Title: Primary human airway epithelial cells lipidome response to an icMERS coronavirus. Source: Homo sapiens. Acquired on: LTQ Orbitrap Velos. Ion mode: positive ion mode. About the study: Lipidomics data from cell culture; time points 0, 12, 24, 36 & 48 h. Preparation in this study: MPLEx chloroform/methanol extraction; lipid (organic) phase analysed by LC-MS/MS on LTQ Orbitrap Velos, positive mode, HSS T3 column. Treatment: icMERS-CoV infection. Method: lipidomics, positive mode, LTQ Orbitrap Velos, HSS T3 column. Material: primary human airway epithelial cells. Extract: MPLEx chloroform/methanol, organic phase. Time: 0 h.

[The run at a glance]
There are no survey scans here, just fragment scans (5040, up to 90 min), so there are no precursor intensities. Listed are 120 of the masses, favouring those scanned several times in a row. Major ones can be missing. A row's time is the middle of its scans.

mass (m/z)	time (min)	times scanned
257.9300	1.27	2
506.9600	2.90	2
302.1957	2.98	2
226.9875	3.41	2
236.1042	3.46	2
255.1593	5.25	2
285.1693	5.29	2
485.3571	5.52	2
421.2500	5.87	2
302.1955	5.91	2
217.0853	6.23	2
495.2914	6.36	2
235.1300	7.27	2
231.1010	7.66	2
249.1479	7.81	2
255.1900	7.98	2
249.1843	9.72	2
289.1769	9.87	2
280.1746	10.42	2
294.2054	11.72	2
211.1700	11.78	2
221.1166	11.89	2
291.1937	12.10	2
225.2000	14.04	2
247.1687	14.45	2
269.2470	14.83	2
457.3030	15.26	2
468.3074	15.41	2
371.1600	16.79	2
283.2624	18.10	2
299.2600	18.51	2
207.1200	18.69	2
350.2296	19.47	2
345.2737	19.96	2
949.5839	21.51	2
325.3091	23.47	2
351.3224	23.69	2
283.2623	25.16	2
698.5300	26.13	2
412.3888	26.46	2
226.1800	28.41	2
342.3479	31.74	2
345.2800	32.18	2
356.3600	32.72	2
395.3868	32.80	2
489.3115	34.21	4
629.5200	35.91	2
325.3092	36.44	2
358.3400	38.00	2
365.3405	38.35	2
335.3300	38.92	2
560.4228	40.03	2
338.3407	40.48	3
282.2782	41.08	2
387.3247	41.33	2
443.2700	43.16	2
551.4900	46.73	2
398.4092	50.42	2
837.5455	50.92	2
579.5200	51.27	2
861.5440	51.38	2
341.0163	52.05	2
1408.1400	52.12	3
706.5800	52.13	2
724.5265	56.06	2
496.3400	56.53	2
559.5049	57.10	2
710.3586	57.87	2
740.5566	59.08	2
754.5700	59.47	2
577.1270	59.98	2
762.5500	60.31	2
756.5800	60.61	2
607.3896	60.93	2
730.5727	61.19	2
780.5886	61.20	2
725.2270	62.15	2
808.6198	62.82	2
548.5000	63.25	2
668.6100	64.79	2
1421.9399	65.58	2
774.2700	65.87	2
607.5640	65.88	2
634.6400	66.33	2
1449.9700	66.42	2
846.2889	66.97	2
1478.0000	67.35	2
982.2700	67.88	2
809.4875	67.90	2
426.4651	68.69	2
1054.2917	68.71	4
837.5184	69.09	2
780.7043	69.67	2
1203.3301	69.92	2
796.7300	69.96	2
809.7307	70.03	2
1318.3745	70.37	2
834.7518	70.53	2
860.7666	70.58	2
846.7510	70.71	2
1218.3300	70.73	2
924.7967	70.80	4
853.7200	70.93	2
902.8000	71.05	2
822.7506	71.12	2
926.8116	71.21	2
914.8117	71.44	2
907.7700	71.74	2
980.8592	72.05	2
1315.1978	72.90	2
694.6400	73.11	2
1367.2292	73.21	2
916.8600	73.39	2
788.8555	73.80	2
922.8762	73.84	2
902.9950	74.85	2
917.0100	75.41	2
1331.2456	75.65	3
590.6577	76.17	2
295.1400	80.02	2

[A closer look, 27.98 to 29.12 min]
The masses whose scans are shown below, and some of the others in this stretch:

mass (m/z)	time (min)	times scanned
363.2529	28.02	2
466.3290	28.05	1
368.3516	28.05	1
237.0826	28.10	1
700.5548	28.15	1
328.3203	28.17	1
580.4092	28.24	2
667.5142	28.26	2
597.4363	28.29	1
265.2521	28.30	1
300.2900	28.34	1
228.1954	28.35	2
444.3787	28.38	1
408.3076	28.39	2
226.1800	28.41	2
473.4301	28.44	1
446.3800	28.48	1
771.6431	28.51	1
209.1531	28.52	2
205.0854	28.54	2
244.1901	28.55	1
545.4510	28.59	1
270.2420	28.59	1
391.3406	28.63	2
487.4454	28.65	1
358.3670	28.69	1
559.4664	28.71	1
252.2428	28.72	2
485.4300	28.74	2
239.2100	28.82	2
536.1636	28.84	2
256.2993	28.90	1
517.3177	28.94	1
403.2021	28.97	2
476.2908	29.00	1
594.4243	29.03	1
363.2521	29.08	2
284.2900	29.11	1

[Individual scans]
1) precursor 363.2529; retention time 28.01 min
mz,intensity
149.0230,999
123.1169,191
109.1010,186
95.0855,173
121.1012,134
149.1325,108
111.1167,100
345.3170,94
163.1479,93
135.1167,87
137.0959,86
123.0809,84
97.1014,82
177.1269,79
C22H35O4+; most likely C22H34O4 as [M+H]+. No structure assigned. Estimated probability 0.94.
Peak formulas, by exact mass:
95.0855: C7H11+
97.1014: C7H13+
109.1010: C8H13+
111.1167: C8H15+
121.1012: C9H13+
123.0809: C8H11O+
123.1169: C9H15+
135.1167: C10H15+
137.0959: C9H13O+
149.0230: C8H5O3+
149.1325: C11H17+
163.1479: C12H19+
177.1269: C12H17O+

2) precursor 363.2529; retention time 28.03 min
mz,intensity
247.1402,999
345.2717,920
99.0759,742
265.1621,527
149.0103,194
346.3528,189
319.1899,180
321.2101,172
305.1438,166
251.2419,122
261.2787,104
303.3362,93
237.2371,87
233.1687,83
The ion is C22H35O4+. This scan alone may not settle the call. Some main peaks are unassigned, so the spectrum may be mixed.

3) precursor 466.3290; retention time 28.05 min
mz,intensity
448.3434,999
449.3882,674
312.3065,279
Ion formula probably C23H49NO6P+. This scan alone may not settle the call. Some main peaks are unassigned, so the spectrum may be mixed.

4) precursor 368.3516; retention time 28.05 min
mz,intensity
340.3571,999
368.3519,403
Ion formula probably C23H46NO2+. Estimated probability 0.81.
Peak formulas, by exact mass:
340.3571: C22H46NO+ (loss of CO)
368.3519: C23H46NO2+ (precursor)

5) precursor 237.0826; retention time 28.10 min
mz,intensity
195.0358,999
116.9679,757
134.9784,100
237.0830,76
Reads as inorganic or metal-containing ion. Estimated probability 0.93.

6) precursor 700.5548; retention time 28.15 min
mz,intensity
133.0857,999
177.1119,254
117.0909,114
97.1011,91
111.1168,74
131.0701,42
[M+NH4]+ of C36H74O11; a weak lead is CCCCCCCCCCCCCCCCOCCOCCOCCOCCOCCOCCOCCOCCOCCOCCO or something close to it. Estimated probability 0.52.
Peak formulas, by exact mass:
97.1011: C7H13+
111.1168: C8H15+
117.0909: C6H13O2+
131.0701: C6H11O3+
133.0857: C6H13O3+
177.1119: C8H17O4+
Candidates for C36H74O11 [M+NH4]+, with the chance of each:
CCCCCCCCCCCCCCCCOCCOCCOCCOCCOCCOCCOCCOCCOCCOCCO, p=31%
none of these, p=69%

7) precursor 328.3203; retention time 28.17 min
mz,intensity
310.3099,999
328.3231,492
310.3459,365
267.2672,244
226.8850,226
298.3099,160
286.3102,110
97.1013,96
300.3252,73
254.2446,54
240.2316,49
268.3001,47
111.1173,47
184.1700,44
C20H42NO2+; most likely C20H41NO2 as [M+H]+. No structure assigned. Estimated probability 0.79.
Peak formulas, by exact mass:
97.1013: C7H13+
111.1173: C8H15+
184.1700: C11H22NO+
240.2316: C15H30NO+ (loss of C5H12O)
267.2672: C18H35O+ (loss of C2H7NO)
268.3001: C18H38N+ (loss of C2H4O2)
286.3102: C18H40NO+ (loss of C2H2O)
298.3099: C19H40NO+ (loss of CH2O)
300.3252: C19H42NO+ (loss of CO)
310.3099: C20H40NO+ (loss of H2O)
328.3231: C20H42NO2+ (precursor)
Candidates for C20H41NO2 [M+H]+, with the chance of each:
NAE 18:0, CCCCCCCCCCCCCCCCCC(=O)NCCO, p=25%
none of these, p=75%

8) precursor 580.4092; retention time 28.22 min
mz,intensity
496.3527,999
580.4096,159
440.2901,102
Ion formula probably C35H54N3O4+. Estimated probability 0.64.
Peak formulas, by exact mass:
440.2901: C26H38N3O3+
496.3527: C30H46N3O3+ (loss of C5H8O)
580.4096: C35H54N3O4+ (precursor)

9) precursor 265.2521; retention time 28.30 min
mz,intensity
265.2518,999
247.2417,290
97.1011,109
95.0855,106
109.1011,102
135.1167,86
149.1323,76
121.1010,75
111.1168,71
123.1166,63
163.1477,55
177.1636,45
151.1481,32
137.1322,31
The ion is C18H33O+. Estimated probability 1.00. Class: Fatty Acyls.
Peak formulas, by exact mass:
95.0855: C7H11+
97.1011: C7H13+
109.1011: C8H13+
111.1168: C8H15+
121.1010: C9H13+
123.1166: C9H15+
135.1167: C10H15+
137.1322: C10H17+
149.1323: C11H17+
151.1481: C11H19+
163.1477: C12H19+
177.1636: C13H21+ (loss of C5H12O)
247.2417: C18H31+ (loss of H2O)
265.2518: C18H33O+ (precursor)

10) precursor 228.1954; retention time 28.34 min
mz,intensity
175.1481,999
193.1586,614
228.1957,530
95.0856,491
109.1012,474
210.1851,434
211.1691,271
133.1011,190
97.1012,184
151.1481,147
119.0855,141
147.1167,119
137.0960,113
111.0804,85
The ion is C13H26NO2+. Estimated probability 1.00. Class: Fatty Acyls.
Peak formulas, by exact mass:
95.0856: C7H11+
97.1012: C7H13+
109.1012: C8H13+
111.0804: C7H11O+
119.0855: C9H11+
133.1011: C10H13+
147.1167: C11H15+
151.1481: C11H19+ (loss of C2H7NO2)
175.1481: C13H19+ (loss of 2 H2O + NH3)
193.1586: C13H21O+ (loss of H2O + NH3)
210.1851: C13H24NO+ (loss of H2O)
211.1691: C13H23O2+ (loss of NH3)
228.1957: C13H26NO2+ (precursor)

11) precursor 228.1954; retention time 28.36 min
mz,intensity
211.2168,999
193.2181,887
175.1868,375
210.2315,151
The ion is C13H26NO2+. This scan alone may not settle the call. Some main peaks are unassigned, so the spectrum may be mixed.

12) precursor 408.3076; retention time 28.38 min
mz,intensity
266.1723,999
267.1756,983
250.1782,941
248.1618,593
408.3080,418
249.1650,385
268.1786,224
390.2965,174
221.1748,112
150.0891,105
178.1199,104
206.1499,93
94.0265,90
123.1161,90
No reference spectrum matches. No formula scored well. Low-mass fragments fit 123.1161 C9H15+.

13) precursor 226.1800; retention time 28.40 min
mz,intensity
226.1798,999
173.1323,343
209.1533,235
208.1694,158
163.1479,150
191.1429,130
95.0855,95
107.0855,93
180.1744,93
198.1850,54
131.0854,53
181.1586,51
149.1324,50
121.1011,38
The ion is C13H24NO2+. Estimated probability 1.00.
Peak formulas, by exact mass:
95.0855: C7H11+
107.0855: C8H11+
121.1011: C9H13+
131.0854: C10H11+
149.1324: C11H17+ (loss of C2H7NO2)
163.1479: C12H19+ (loss of CH5NO2)
173.1323: C13H17+ (loss of 2 H2O + NH3)
180.1744: C12H22N+ (loss of CH2O2)
181.1586: C12H21O+ (loss of CH3NO)
191.1429: C13H19O+ (loss of H2O + NH3)
198.1850: C12H24NO+ (loss of CO)
208.1694: C13H22NO+ (loss of H2O)
209.1533: C13H21O2+ (loss of NH3)
226.1798: C13H24NO2+ (precursor)

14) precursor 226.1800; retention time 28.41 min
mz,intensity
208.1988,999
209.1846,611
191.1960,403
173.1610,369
The ion is C13H24NO2+. This scan alone may not settle the call. Some main peaks are unassigned, so the spectrum may be mixed.

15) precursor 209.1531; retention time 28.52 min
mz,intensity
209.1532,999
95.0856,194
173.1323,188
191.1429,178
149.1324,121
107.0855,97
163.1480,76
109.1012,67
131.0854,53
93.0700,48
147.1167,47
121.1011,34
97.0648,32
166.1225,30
The ion is C13H21O2+. Estimated probability 1.00.
Peak formulas, by exact mass:
93.0700: C7H9+
95.0856: C7H11+
97.0648: C6H9O+
107.0855: C8H11+
109.1012: C8H13+
121.1011: C9H13+ (loss of C4H8O2)
131.0854: C10H11+
147.1167: C11H15+ (loss of C2H6O2)
149.1324: C11H17+ (loss of C2H4O2)
163.1480: C12H19+ (loss of CH2O2)
173.1323: C13H17+ (loss of 2 H2O)
191.1429: C13H19O+ (loss of H2O)
209.1532: C13H21O2+ (precursor)

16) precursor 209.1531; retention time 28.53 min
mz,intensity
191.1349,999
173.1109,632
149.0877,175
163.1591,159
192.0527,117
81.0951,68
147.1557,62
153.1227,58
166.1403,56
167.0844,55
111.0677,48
The ion is C13H21O2+. This scan alone may not settle the call. Some main peaks are unassigned, so the spectrum may be mixed.

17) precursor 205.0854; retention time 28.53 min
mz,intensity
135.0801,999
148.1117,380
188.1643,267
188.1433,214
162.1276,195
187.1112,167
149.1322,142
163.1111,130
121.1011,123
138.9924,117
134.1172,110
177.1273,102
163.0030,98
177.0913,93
Ion formula probably C12H13O3+. This spectrum alone may not be enough to confirm it.

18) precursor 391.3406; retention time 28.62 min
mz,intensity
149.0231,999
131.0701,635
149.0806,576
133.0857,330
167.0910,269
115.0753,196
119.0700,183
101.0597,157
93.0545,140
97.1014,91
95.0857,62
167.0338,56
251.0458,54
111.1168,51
C22H47O5+; most likely C22H46O5 as [M+H]+. No structure assigned. Estimated probability 0.87.
Peak formulas, by exact mass:
93.0545: C3H9O3+
95.0857: C7H11+
97.1014: C7H13+
101.0597: C5H9O2+
111.1168: C8H15+
115.0753: C6H11O2+
119.0700: C5H11O3+
131.0701: C6H11O3+
149.0806: C6H13O4+
167.0910: C6H15O5+
Candidates for C22H46O5 [M+H]+, with the chance of each:
CC(C)CCCC(C)CCCC(C)CCCOCC(O)COCC(O)CO, p=28%
3-(3-hexadecoxy-2-hydroxypropoxy)propane-1,2-diol, CCCCCCCCCCCCCCCCOCC(O)COCC(O)CO, p=13%
CCCCC(CC)COCC(O)COCC(O)COCC(CC)CCCC, p=7%
none of these, p=52%

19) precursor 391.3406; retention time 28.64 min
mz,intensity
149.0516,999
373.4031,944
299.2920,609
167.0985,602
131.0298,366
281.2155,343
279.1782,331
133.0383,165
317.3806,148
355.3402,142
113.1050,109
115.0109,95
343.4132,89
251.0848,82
The ion is C22H47O5+. This scan alone may not settle the call. Some main peaks are unassigned, so the spectrum may be mixed.

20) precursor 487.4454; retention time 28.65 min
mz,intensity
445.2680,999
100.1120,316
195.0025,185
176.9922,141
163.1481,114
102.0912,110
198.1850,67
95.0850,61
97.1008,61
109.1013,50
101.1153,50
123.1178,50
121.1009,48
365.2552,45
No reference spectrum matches. No formula scored well. Low-mass fragments fit 163.1481 C12H19+, 102.0912 C5H12NO+, 100.1120 C6H14N+, 97.1008 C7H13+, 95.0850 C7H11+.

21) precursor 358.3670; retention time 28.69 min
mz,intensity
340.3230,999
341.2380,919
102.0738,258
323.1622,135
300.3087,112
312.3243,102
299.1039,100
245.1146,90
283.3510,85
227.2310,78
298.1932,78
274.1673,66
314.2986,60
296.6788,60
Ion formula probably C22H48NO2+.

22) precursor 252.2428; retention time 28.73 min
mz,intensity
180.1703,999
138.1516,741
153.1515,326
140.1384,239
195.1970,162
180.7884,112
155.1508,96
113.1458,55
Ion formula probably C15H30N3+. This scan alone may not settle the call. Some main peaks are unassigned, so the spectrum may be mixed.

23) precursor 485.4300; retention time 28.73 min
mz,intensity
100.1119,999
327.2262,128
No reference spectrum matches. Candidate ion formulas, none certain: C28H57N2O4+ 0.17. Low-mass fragments fit 100.1119 C6H14N+.

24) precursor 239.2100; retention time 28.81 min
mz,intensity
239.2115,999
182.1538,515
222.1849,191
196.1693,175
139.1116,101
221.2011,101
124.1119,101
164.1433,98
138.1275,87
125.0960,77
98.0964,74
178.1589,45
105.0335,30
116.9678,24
The ion is C14H27N2O+. Estimated probability 0.95.
Peak formulas, by exact mass:
98.0964: C6H12N+
105.0335: C7H5O+
124.1119: C8H14N+
125.0960: C8H13O+
138.1275: C9H16N+
139.1116: C9H15O+
164.1433: C11H18N+ (loss of C3H9NO)
178.1589: C12H20N+ (loss of C2H7NO)
182.1538: C11H20NO+ (loss of C3H7N)
196.1693: C12H22NO+ (loss of C2H5N)
221.2011: C14H25N2+ (loss of H2O)
222.1849: C14H24NO+ (loss of NH3)
239.2115: C14H27N2O+ (precursor)

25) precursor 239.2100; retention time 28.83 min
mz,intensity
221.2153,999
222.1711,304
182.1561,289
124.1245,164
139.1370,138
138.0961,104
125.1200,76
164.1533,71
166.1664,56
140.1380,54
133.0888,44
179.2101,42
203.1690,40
The ion is C14H27N2O+. This scan alone may not settle the call. Some main peaks are unassigned, so the spectrum may be mixed.

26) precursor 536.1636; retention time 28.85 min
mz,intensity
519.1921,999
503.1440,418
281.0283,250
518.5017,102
Reads as siloxane background ion. This scan alone may not settle the call. Estimated probability 0.93.

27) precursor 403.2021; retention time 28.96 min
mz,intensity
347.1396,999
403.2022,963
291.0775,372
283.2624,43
Ion formula probably C23H32O4P+. Estimated probability 0.60.
Peak formulas, by exact mass:
291.0775: C15H16O4P+
347.1396: C19H24O4P+ (loss of C4H8)
403.2022: C23H32O4P+ (precursor)
Candidates for C23H31O4P [M+H]+, with the chance of each:
Cc1cc2c(c(C(C)(C)C)c1)OP(=O)(O)Oc1c(cc(C)cc1C(C)(C)C)C2, p=16%
none of these, p=84%

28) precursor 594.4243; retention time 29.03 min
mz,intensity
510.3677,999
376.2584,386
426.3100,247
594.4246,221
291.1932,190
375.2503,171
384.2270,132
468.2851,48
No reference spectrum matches. Candidate ion formulas, none certain: C36H56N3O4+ 0.56. If C36H56N3O4+: fragments: 510.3677 C31H48N3O3+, 468.2851 C27H38N3O4+, 426.3100 C26H40N3O2+, 384.2270 C22H30N3O3+, 376.2584 C21H34N3O3+.

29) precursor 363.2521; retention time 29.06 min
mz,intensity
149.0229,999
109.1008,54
C22H35O4+; most likely C22H34O4 as [M+H]+. No structure assigned. Estimated probability 0.97. Class: Benzene and substituted derivatives.
Peak formulas, by exact mass:
109.1008: C8H13+
149.0229: C8H5O3+

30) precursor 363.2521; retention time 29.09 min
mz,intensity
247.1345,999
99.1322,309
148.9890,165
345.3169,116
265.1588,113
The ion is C22H35O4+. This scan alone may not settle the call.

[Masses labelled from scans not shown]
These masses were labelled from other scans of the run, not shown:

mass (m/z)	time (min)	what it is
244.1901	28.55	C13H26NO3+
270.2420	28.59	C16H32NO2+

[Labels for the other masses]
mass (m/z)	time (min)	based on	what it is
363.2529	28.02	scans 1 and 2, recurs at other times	probably C22H34O4 [M+H]+ (perhaps background, or a peak's tail)
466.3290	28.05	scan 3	tentatively C23H49NO6P+ (the spectrum may be mixed)
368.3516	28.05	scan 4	tentatively C23H46NO2+
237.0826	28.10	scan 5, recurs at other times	probably an inorganic or metal-containing ion (perhaps background, or a peak's tail)
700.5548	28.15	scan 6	tentatively CCCCCCCCCCCCCCCCOCCOCCOCCOCCOCCOCCOCCOCCOCCOCCO or an isomer, C36H74O11 [M+NH4]+, usually a lab contaminant
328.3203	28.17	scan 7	probably C20H41NO2 [M+H]+
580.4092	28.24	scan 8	tentatively C35H54N3O4+
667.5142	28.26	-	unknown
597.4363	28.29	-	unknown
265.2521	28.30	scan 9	C18H33O+
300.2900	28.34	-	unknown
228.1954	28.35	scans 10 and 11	C13H26NO2+
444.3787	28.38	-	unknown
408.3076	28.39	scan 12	unknown
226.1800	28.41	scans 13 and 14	C13H24NO2+
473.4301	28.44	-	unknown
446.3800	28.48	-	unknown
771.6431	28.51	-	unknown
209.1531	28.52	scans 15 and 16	C13H21O2+
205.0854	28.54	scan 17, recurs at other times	tentatively C12H13O3+ (perhaps background, or a peak's tail)
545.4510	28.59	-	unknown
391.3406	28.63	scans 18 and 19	probably C22H46O5 [M+H]+
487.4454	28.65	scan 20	unknown
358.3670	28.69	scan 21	tentatively C22H48NO2+
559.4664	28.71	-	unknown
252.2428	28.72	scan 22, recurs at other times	tentatively C15H30N3+ (the spectrum may be mixed) (perhaps background, or a peak's tail)
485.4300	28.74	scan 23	unknown
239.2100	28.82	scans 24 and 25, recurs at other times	C14H27N2O+ (perhaps background, or a peak's tail)
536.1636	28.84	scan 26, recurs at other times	probably a siloxane background ion (perhaps background, or a peak's tail)
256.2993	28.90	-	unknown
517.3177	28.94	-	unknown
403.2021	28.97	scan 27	tentatively C23H32O4P+
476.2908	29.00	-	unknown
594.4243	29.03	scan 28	unknown
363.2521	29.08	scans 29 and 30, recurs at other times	probably C22H34O4 [M+H]+ (perhaps background, or a peak's tail)
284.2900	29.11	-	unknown